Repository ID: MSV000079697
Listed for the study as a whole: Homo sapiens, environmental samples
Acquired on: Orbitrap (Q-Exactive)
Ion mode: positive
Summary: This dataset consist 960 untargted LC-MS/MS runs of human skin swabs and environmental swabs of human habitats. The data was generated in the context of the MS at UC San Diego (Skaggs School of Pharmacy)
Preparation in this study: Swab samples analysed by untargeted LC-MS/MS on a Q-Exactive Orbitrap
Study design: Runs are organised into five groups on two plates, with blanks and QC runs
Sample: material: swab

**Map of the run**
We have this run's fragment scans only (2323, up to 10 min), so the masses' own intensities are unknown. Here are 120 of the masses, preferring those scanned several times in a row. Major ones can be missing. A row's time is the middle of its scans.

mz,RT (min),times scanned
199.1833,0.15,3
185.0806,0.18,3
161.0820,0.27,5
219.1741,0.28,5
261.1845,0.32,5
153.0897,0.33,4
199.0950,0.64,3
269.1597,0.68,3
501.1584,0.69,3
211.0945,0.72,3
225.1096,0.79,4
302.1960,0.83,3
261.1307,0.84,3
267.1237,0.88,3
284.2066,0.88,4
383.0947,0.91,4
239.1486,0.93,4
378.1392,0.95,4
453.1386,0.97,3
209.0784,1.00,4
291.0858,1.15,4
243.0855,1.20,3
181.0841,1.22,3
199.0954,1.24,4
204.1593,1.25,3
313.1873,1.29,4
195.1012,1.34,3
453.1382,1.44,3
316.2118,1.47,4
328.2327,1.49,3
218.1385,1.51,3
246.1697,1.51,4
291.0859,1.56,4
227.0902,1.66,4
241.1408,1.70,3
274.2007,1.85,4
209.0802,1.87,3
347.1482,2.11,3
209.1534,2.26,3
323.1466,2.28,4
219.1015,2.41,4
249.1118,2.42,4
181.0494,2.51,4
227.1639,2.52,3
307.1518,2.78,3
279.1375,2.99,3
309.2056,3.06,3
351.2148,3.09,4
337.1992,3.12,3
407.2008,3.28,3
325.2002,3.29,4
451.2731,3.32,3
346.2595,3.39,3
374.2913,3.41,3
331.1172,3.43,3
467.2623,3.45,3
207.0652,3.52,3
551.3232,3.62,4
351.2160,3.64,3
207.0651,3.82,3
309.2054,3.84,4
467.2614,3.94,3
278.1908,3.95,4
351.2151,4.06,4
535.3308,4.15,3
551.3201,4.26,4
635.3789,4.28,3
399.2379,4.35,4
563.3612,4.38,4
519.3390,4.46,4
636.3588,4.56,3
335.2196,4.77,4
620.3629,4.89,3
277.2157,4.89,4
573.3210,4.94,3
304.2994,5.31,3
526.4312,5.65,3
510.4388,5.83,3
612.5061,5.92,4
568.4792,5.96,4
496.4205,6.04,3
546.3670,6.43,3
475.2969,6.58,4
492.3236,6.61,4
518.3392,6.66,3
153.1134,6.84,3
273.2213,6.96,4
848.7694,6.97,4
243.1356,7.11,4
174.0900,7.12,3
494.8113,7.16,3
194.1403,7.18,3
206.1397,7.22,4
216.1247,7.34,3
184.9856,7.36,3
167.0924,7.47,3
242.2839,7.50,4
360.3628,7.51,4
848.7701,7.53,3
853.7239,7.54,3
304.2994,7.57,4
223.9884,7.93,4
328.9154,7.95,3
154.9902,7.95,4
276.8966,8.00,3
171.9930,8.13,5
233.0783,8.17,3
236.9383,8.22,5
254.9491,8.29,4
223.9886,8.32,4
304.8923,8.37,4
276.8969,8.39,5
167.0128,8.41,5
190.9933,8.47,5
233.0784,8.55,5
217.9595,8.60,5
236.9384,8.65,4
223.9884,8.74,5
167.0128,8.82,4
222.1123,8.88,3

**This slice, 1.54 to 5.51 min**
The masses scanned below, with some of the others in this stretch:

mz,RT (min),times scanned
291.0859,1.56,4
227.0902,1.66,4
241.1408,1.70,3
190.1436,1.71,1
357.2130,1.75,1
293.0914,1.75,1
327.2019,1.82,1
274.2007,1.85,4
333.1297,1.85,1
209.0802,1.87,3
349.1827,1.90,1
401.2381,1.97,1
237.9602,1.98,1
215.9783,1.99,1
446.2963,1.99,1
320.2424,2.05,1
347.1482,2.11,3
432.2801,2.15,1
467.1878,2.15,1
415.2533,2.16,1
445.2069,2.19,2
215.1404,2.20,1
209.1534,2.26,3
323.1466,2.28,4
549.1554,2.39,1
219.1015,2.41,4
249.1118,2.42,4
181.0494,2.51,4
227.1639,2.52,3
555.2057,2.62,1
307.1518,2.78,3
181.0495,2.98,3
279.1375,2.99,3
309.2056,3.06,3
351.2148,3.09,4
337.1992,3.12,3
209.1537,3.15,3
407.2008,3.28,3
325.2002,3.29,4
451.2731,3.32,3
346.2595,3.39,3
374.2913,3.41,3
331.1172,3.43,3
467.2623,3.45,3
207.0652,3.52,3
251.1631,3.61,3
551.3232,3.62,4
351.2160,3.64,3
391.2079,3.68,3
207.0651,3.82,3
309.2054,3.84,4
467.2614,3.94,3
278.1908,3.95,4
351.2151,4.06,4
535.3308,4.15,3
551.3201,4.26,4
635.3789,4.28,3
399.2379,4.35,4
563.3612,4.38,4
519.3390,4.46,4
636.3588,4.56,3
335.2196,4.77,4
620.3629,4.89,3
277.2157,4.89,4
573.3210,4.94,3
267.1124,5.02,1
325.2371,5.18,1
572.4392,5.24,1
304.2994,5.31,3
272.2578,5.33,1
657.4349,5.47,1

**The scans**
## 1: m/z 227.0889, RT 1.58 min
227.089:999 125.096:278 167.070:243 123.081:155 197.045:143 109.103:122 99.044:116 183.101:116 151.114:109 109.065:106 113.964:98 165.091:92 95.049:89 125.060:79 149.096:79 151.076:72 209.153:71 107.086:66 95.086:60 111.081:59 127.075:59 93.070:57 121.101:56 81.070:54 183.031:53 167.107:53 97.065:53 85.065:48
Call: C9H16NaO5+; most likely C9H16O5 as [M+Na]+. No structure assigned. This ion alone may not settle the call. (p = 0.92).
Peak assignments:
81.070 C6H9+
85.065 C5H9O+
93.070 C7H9+
95.049 C6H7O+
95.086 C7H11+
97.065 C6H9O+
99.044 C5H7O2+
107.086 C8H11+
109.065 C7H9O+
111.081 C7H11O+
125.060 C7H9O2+
127.075 C7H11O2+
151.076 C9H11O2+
167.070 C9H11O3+
227.089 precursor

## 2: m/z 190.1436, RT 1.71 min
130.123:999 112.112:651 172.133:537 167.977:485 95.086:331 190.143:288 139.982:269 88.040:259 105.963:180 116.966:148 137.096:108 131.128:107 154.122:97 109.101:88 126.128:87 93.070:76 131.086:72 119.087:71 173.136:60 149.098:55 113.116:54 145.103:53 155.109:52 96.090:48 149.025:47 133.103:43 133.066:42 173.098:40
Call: C9H20NO3+; most likely C9H19NO3 as [M+H]+. No structure assigned. (p = 0.99).
Peak assignments:
88.040 C3H6NO2+
93.070 C7H9+
95.086 C7H11+
109.101 C8H13+
112.112 C7H14N+ (C2H6O3 lost)
126.128 C8H16N+ (CH2O2 + H2O lost)
130.123 C7H16NO+ (C2H4O2 lost)
137.096 C9H13O+ (2 H2O + NH3 lost)
154.122 C9H16NO+ (2 H2O lost)
172.133 C9H18NO2+ (H2O lost)
190.143 precursor
Candidates for C9H19NO3 [M+H]+, with the chance of each:
CCCCCC(O)C(N)CC(=O)O (in silico) (0.13)
not listed (0.87)

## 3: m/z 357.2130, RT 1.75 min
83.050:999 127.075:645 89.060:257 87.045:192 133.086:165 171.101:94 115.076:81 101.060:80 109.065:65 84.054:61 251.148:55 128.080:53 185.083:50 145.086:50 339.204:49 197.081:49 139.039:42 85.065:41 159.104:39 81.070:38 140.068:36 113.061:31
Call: C15H33O9+; most likely C15H32O9 as [M+H]+. No structure assigned. (p = 0.97). Likely class: Organooxygen compounds.
Peak assignments:
83.050 C5H7O+
85.065 C5H9O+
87.045 C4H7O2+
89.060 C4H9O2+
101.060 C5H9O2+
109.065 C7H9O+
115.076 C6H11O2+
127.075 C7H11O2+
133.086 C6H13O3+
139.039 C7H7O3+
145.086 C7H13O3+
171.101 C9H15O3+
251.148 C11H23O6+

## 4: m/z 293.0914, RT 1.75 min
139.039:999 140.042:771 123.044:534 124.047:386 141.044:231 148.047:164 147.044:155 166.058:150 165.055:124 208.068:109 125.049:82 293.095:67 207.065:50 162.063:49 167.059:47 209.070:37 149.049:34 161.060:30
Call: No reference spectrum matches. Candidate ion formulas, none certain: C9H17N4O5S+, score 0.12. Fragments with one fitting formula: 139.039 C7H7O3+, 123.044 C7H7O2+.

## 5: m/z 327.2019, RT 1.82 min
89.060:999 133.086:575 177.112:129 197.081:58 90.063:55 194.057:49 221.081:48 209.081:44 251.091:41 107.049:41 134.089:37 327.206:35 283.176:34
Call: [M+H]+ of C14H30O8: heptaethylene glycol, OCCOCCOCCOCCOCCOCCOCCO. (p = 0.93).
Peak assignments:
89.060 C4H9O2+ (piece *CCOCCO)
107.049 C7H7O+
133.086 C6H13O3+ (piece *CCOCCOCCO)
177.112 C8H17O4+ (piece *CCOCCOCCOCCO)
Candidates for C14H30O8 [M+H]+, with the chance of each:
heptaethylene glycol, OCCOCCOCCOCCOCCOCCOCCO (0.93)
not listed (0.07)

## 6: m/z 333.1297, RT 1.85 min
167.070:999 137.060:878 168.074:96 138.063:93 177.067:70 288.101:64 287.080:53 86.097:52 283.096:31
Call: Possibly a dimer of the ion at 167.070. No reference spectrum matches. Candidate ion formulas, none certain: C13H21N2O8+, score 0.22. Fragments with one fitting formula: 86.097 C5H12N+.

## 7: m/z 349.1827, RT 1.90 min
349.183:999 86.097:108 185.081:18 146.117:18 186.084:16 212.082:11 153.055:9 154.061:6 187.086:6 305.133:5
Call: Comes out with scan 5, and the two masses fit one molecule, C14H30O8, as [M+H]+ there and [M+Na]+ here. Without that clue: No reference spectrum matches. Candidate ion formulas, none certain: C12H25N6O6+, score 0.41. Fragments with one fitting formula: 154.061 C6H8N3O2+, 153.055 C8H9O3+, 146.117 C7H16NO2+, 86.097 C5H12N+.

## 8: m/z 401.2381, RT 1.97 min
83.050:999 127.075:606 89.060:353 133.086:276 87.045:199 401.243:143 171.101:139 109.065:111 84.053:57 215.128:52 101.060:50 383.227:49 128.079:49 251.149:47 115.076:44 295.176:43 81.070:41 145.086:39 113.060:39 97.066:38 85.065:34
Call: C17H37O10+; most likely C17H36O10 as [M+H]+. No structure assigned. (p = 0.95).
Peak assignments:
81.070 C6H9+
83.050 C5H7O+
87.045 C4H7O2+
89.060 C4H9O2+
101.060 C5H9O2+
109.065 C7H9O+
115.076 C6H11O2+
127.075 C7H11O2+
133.086 C6H13O3+
171.101 C9H15O3+
215.128 C11H19O4+
251.149 C11H23O6+
295.176 C13H27O7+
383.227 C17H35O9+ (H2O lost)
401.243 precursor

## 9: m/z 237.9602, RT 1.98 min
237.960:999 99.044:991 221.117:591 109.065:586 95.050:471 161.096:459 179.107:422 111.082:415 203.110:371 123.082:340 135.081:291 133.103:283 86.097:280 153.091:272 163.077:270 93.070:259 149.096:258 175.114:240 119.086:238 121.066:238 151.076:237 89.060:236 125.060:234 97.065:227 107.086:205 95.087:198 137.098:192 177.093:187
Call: Ion formula C7H5NNaO3S2+; adduct and structure open. This ion alone may not settle the call. Much of the strong signal is not assigned to this ion.

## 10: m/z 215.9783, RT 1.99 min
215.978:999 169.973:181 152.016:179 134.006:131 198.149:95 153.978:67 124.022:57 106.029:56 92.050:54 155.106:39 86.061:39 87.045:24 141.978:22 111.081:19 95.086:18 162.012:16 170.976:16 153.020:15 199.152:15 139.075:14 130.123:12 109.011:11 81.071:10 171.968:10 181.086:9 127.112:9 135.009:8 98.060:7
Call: Level 3: C7H5NO3S2 | [M+H]+ | 2-Benzothiazolesulfonic acid or isomer | O=S(=O)(O)c1nc2ccccc2s1.
Peak assignments:
92.050 C6H6N+
106.029 C6H4NO+
109.011 C6H5S+
124.022 C6H6NS+ (CO3S lost)
134.006 C7H4NS+ (H2O3S lost)
141.978 C5H4NS2+ (C2H2O3 lost)
152.016 C7H6NOS+ (O2S lost)
153.978 C6H4NS2+ (CH2O3 lost)
169.973 C6H4NOS2+ (CH2O2 lost)
215.978 precursor

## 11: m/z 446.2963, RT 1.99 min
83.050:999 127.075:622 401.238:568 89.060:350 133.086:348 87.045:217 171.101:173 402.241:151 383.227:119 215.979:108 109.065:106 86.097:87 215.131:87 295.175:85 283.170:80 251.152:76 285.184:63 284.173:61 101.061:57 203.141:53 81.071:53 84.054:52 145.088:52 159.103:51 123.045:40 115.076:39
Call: C19H44NO10+; most likely C19H40O10 as [M+NH4]+. No structure assigned. A better scan would help confirm this. (p = 0.85).
Peak assignments:
83.050 C5H7O+
87.045 C4H7O2+
89.060 C4H9O2+
109.065 C7H9O+
123.045 C7H7O2+
127.075 C7H11O2+
133.086 C6H13O3+
171.101 C9H15O3+
383.227 C17H35O9+
401.238 C17H37O10+ (C2H7N lost)

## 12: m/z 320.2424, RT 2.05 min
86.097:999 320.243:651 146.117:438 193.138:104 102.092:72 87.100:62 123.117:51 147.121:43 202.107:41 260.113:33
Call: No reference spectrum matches. Candidate ion formulas, none certain: C16H34NO5+, score 0.61. Fragments with one fitting formula: 146.117 C7H16NO2+, 123.117 C9H15+, 102.092 C5H12NO+, 86.097 C5H12N+.

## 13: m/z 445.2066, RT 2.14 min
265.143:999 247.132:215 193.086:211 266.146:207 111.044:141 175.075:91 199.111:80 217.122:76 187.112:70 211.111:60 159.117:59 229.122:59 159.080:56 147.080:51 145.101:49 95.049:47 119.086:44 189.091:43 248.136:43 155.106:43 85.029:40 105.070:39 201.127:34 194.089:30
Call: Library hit: CC(C=CC1(O)C2(C)COC1(C)CC(OC1OC(CO)C(O)C(O)C1O)C2)=CC(=O)O; C21H32O10; [M+H]+. No standard was run, so an isomer is possible.
Peak assignments:
85.029 C4H5O2+
95.049 C6H7O+
105.070 C8H9+
111.044 C6H7O2+
119.086 C9H11+
145.101 C11H13+
147.080 C10H11O+
159.080 C11H11O+
159.117 C12H15+
175.075 C11H11O2+
187.112 C13H15O+
189.091 C12H13O2+
193.086 C11H13O3+
199.111 C14H15O+
201.127 C14H17O+
211.111 C15H15O+
217.122 C14H17O2+
229.122 C15H17O2+
247.132 C15H19O3+
265.143 C15H21O4+

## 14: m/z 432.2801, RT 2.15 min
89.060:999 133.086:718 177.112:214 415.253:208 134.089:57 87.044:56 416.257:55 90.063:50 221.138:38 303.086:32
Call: [M+NH4]+ of C18H38O10, probably Nonaethylene glycol, OCCOCCOCCOCCOCCOCCOCCOCCOCCO. (p = 0.88).
Peak assignments:
87.044 C4H7O2+
89.060 C4H9O2+ (piece *CCOCCO)
133.086 C6H13O3+ (piece *CCOCCOCCO)
177.112 C8H17O4+ (piece *CCOCCOCCOCCO)
415.253 C18H39O10+ (NH3 lost)
Candidates for C18H38O10 [M+NH4]+, with the chance of each:
Nonaethylene glycol, OCCOCCOCCOCCOCCOCCOCCOCCOCCO (0.88)
not listed (0.12)

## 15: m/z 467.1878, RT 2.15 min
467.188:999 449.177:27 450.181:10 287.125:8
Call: Appears at about the same time as scan 13, and together they fit one molecule, C21H32O10, as [M+H]+ there and [M+Na]+ here. So this ion is probably C21H32NaO10+.
Peak assignments:
287.125 C15H20NaO4+
449.177 C21H30NaO9+ (H2O lost)
467.188 precursor

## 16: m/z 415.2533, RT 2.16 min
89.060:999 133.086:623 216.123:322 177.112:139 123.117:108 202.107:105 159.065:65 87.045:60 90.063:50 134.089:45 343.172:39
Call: Elutes with scan 14, and together they fit one molecule, C18H38O10, as [M+NH4]+ there and [M+H]+ here. So this ion is probably C18H39O10+.
Peak assignments:
87.045 C4H7O2+
89.060 C4H9O2+
123.117 C9H15+
133.086 C6H13O3+
159.065 C7H11O4+
177.112 C8H17O4+

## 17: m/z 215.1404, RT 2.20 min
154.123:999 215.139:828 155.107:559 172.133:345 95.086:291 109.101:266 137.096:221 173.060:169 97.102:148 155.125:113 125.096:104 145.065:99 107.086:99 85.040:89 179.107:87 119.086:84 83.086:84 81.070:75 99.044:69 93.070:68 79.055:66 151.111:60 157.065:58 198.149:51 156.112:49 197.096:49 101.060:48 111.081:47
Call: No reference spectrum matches. Formula: undetermined. Fragments with one fitting formula: 155.107 C9H15O2+, 154.123 C9H16NO+, 137.096 C9H13O+, 119.086 C9H11+, 109.101 C8H13+, 107.086 C8H11+, 99.044 C5H7O2+, 97.102 C7H13+, 95.086 C7H11+, 93.070 C7H9+, 85.040 C3H5N2O+, 83.086 C6H11+, 81.070 C6H9+, 79.055 C6H7+.

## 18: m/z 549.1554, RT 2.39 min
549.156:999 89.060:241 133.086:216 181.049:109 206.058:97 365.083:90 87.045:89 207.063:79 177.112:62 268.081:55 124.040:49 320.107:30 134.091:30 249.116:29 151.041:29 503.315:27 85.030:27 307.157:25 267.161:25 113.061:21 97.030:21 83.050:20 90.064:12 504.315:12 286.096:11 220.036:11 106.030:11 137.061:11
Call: C24H30NaO13+; most likely C24H30O13 as [M+Na]+. No structure assigned. (p = 0.95).
Peak assignments:
87.045 C4H7O2+
89.060 C4H9O2+
133.086 C6H13O3+
177.112 C8H17O4+
181.049 C9H9O4+
206.058 C11H10O4+•
207.063 C9H12NaO4+
365.083 C15H18NaO9+
549.156 precursor
Candidates for C24H30O13 [M+Na]+, with the chance of each:
COc1cc(C(=O)OCC2OC(Oc3c(OC)cc(CO)cc3OC)C(O)C(O)C2O)cc(OC)c1O (in silico) (0.18)
COc1cc(C(=O)OCC2OC(Oc3cc(OC)c(OC)c(OC)c3)C(O)C(O)C2O)cc(OC)c1O (0.04)
not listed (0.78)

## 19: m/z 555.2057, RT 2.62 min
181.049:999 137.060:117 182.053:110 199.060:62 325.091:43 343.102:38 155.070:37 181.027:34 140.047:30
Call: C26H35O13+; most likely C26H34O13 as [M+H]+. No structure assigned. (p = 0.99). Likely class: Tannins.
Peak assignments:
137.060 C8H9O2+
181.049 C9H9O4+
199.060 C9H11O5+
325.091 C15H17O8+
Candidates for C26H34O13 [M+H]+, with the chance of each:
COc1cc(C(=O)OCC2OC(Oc3c(OC)cc(CCCO)cc3OC)C(O)C(O)C2O)cc(OC)c1O (in silico) (0.12)
not listed (0.88)

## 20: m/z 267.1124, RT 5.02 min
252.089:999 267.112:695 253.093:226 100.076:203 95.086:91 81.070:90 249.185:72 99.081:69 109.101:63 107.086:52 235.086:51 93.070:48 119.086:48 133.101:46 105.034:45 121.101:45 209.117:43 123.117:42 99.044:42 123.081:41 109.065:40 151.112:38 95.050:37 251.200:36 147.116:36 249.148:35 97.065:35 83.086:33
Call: Ion formula C16H15N2O2+; adduct and structure open. (p = 0.97).
Peak assignments:
81.070 C6H9+
93.070 C7H9+
99.044 C5H7O2+
105.034 C7H5O+
107.086 C8H11+
119.086 C9H11+
235.086 C15H11N2O+ (CH4O lost)
252.089 C15H12N2O2+•
267.112 precursor

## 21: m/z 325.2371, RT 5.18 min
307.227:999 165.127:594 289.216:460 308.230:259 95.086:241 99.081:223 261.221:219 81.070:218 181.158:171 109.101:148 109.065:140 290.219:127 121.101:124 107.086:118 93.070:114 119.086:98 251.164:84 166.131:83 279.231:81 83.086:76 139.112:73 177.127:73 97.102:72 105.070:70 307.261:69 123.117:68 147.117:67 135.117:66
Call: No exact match. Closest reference: FA 18:2;O ([M+H]+ 297.2424), shifted by +27.9949 (+CO). Formula C19H32O4, [M+H]+. Treat the relationship as a lead only.
Peak assignments:
81.070 C6H9+
83.086 C6H11+
93.070 C7H9+
95.086 C7H11+
97.102 C7H13+
99.081 C6H11O+
105.070 C8H9+
107.086 C8H11+
109.065 C7H9O+
109.101 C8H13+
119.086 C9H11+
121.101 C9H13+
123.117 C9H15+
135.117 C10H15+
139.112 C9H15O+
147.117 C11H15+
165.127 C11H17O+
177.127 C12H17O+
181.158 C12H21O+
251.164 C15H23O3+ (C4H10O lost)
261.221 C18H29O+ (CH2O2 + H2O lost)
279.231 C18H31O2+ (CH2O2 lost)
289.216 C19H29O2+ (2 H2O lost)
307.227 C19H31O3+ (H2O lost)

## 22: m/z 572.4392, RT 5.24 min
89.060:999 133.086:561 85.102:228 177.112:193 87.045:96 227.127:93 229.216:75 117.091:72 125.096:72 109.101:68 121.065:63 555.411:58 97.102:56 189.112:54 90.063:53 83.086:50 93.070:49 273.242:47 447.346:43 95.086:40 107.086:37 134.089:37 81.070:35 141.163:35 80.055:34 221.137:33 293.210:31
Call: C28H62NO10+; most likely C28H58O10 as [M+NH4]+. No structure assigned. (p = 0.97).
Peak assignments:
83.086 C6H11+
85.102 C6H13+
87.045 C4H7O2+
89.060 C4H9O2+
93.070 C7H9+
95.086 C7H11+
97.102 C7H13+
109.101 C8H13+
117.091 C6H13O2+
121.065 C8H9O+
133.086 C6H13O3+
177.112 C8H17O4+
189.112 C9H17O4+
227.127 C12H19O4+
229.216 C14H29O2+
273.242 C16H33O3+
555.411 C28H59O10+ (NH3 lost)
Candidates for C28H58O10 [M+NH4]+, with the chance of each:
CCCCCCCCCCOCCOCCOCCOCCOCCOCCOCCOCCOCCO (0.46)
CC(C)CCCCCCCOCCOCCOCCOCCOCCOCCOCCOCCOCCO (0.05)
not listed (0.49)

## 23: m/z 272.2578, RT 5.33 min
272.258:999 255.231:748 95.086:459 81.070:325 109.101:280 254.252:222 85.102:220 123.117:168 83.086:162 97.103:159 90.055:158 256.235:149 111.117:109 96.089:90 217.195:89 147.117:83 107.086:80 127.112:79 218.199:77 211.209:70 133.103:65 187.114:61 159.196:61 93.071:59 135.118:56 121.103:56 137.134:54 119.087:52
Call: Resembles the [M+H]+ spectrum of Heptadecanoyl Ethanolamide (CCCCCCCCCCCCCCCCC(=O)NCCO, m/z 314.3054); the precursor differs by -C3H6. Ion C16H34NO2+, neutral C16H33NO2. The scaffold is a hypothesis.
Peak assignments:
81.070 C6H9+
83.086 C6H11+
85.102 C6H13+
90.055 C3H8NO2+
95.086 C7H11+
107.086 C8H11+
109.101 C8H13+
111.117 C8H15+
123.117 C9H15+
147.117 C11H15+
255.231 C16H31O2+ (NH3 lost)
272.258 precursor

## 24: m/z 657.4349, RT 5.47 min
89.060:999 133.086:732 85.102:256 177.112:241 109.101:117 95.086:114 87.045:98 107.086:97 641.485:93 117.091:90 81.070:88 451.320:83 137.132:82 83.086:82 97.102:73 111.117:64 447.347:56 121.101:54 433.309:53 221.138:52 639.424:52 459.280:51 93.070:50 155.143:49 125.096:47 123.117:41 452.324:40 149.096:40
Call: Ion C39H61O8+; neutral C39H60O8, RDBE 10; structure open.
Peak assignments:
81.070 C6H9+
83.086 C6H11+
85.102 C6H13+
87.045 C4H7O2+
93.070 C7H9+
95.086 C7H11+
97.102 C7H13+
107.086 C8H11+
109.101 C8H13+
111.117 C8H15+
117.091 C6H13O2+
121.101 C9H13+
123.117 C9H15+
137.132 C10H17+
155.143 C10H19O+
433.309 C30H41O2+
447.347 C28H47O4+
451.320 C30H43O3+
639.424 C39H59O7+ (H2O lost)

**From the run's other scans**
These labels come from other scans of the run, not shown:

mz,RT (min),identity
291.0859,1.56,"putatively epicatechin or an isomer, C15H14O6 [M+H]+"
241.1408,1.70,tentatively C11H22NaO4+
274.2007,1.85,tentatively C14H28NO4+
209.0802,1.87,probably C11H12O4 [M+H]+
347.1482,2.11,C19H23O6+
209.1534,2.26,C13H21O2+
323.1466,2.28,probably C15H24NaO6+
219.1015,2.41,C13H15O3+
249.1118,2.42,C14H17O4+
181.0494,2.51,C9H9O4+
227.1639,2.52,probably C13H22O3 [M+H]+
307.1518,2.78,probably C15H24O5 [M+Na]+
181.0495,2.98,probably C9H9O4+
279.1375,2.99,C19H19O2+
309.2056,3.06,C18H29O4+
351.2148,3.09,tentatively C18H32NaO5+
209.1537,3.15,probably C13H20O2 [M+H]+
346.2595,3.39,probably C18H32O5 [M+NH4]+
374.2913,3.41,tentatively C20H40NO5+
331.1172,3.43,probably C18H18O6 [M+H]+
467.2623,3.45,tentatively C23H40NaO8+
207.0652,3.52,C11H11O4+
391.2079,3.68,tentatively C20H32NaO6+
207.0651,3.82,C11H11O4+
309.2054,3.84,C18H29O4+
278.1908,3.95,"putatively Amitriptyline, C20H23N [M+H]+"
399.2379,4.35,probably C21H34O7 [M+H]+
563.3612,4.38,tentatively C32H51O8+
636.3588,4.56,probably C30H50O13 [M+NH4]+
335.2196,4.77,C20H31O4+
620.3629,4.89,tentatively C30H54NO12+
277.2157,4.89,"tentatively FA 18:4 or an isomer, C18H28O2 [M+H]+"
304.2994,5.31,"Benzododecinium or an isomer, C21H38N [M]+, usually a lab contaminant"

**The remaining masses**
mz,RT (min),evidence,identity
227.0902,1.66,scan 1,probably C9H16O5 [M+Na]+
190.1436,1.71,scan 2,probably C9H19NO3 [M+H]+
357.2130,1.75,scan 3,probably C15H32O9 [M+H]+
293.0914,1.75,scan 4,unknown
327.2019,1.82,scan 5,"heptaethylene glycol, C14H30O8 [M+H]+, usually a lab contaminant"
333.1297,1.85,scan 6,unknown
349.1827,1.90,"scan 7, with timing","probably [M+Na]+ of the molecule that gives 327.2019 (heptaethylene glycol), usually a lab contaminant"
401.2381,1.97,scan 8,probably C17H36O10 [M+H]+
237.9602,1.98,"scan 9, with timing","probably [M+Na]+ of the molecule that gives 215.9783 (tentatively 2-Benzothiazolesulfonic acid or an isomer), usually a lab contaminant"
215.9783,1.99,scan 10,"tentatively 2-Benzothiazolesulfonic acid or an isomer, C7H5NO3S2 [M+H]+, usually a lab contaminant"
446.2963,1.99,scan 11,probably C19H40O10 [M+NH4]+
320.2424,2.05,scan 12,unknown
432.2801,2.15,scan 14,"likely Nonaethylene glycol, C18H38O10 [M+NH4]+, usually a lab contaminant"
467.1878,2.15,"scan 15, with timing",probably [M+Na]+ of the molecule that gives 445.2069 (C21H32O10)
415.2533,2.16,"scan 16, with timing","probably [M+H]+ of the molecule that gives 432.2801 (likely Nonaethylene glycol), usually a lab contaminant"
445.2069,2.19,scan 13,"putatively CC(C=CC1(O)C2(C)COC1(C)CC(OC1OC(CO)C(O)C(O)C1O)C2)=CC(=O)O or an isomer, C21H32O10 [M+H]+"
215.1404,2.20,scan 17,unknown
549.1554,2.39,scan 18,probably C24H30O13 [M+Na]+
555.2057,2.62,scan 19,probably C26H34O13 [M+H]+
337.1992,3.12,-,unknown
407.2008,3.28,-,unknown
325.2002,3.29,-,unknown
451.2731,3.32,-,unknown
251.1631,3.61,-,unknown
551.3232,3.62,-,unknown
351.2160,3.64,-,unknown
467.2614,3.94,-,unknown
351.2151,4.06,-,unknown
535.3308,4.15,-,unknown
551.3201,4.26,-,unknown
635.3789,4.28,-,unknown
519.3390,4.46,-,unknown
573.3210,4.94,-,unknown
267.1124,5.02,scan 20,C16H15N2O2+
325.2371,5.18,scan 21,probably C19H32O4 [M+H]+
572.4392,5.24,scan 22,probably C28H58O10 [M+NH4]+
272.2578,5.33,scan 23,probably C16H33NO2 [M+H]+
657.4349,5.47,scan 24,C39H61O8+

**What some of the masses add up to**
- At 1.82 min, 2 masses probably come from one molecule, heptaethylene glycol (C14H30O8), usually a lab contaminant: 327.2019 [M+H]+ and 349.1827 [M+Na]+.
- At 1.99 min, 2 masses probably come from one molecule, tentatively 2-Benzothiazolesulfonic acid or an isomer (C7H5NO3S2), usually a lab contaminant: 215.9783 [M+H]+ and 237.9602 [M+Na]+.
- At 2.15 min, 2 masses probably come from one molecule, likely Nonaethylene glycol (C18H38O10), usually a lab contaminant: 432.2801 [M+NH4]+ and 415.2533 [M+H]+.
- At 2.19 min, 2 masses probably come from one molecule, putatively CC(C=CC1(O)C2(C)COC1(C)CC(OC1OC(CO)C(O)C(O)C1O)C2)=CC(=O)O or an isomer (C21H32O10): 445.2069 [M+H]+ and 467.1878 [M+Na]+.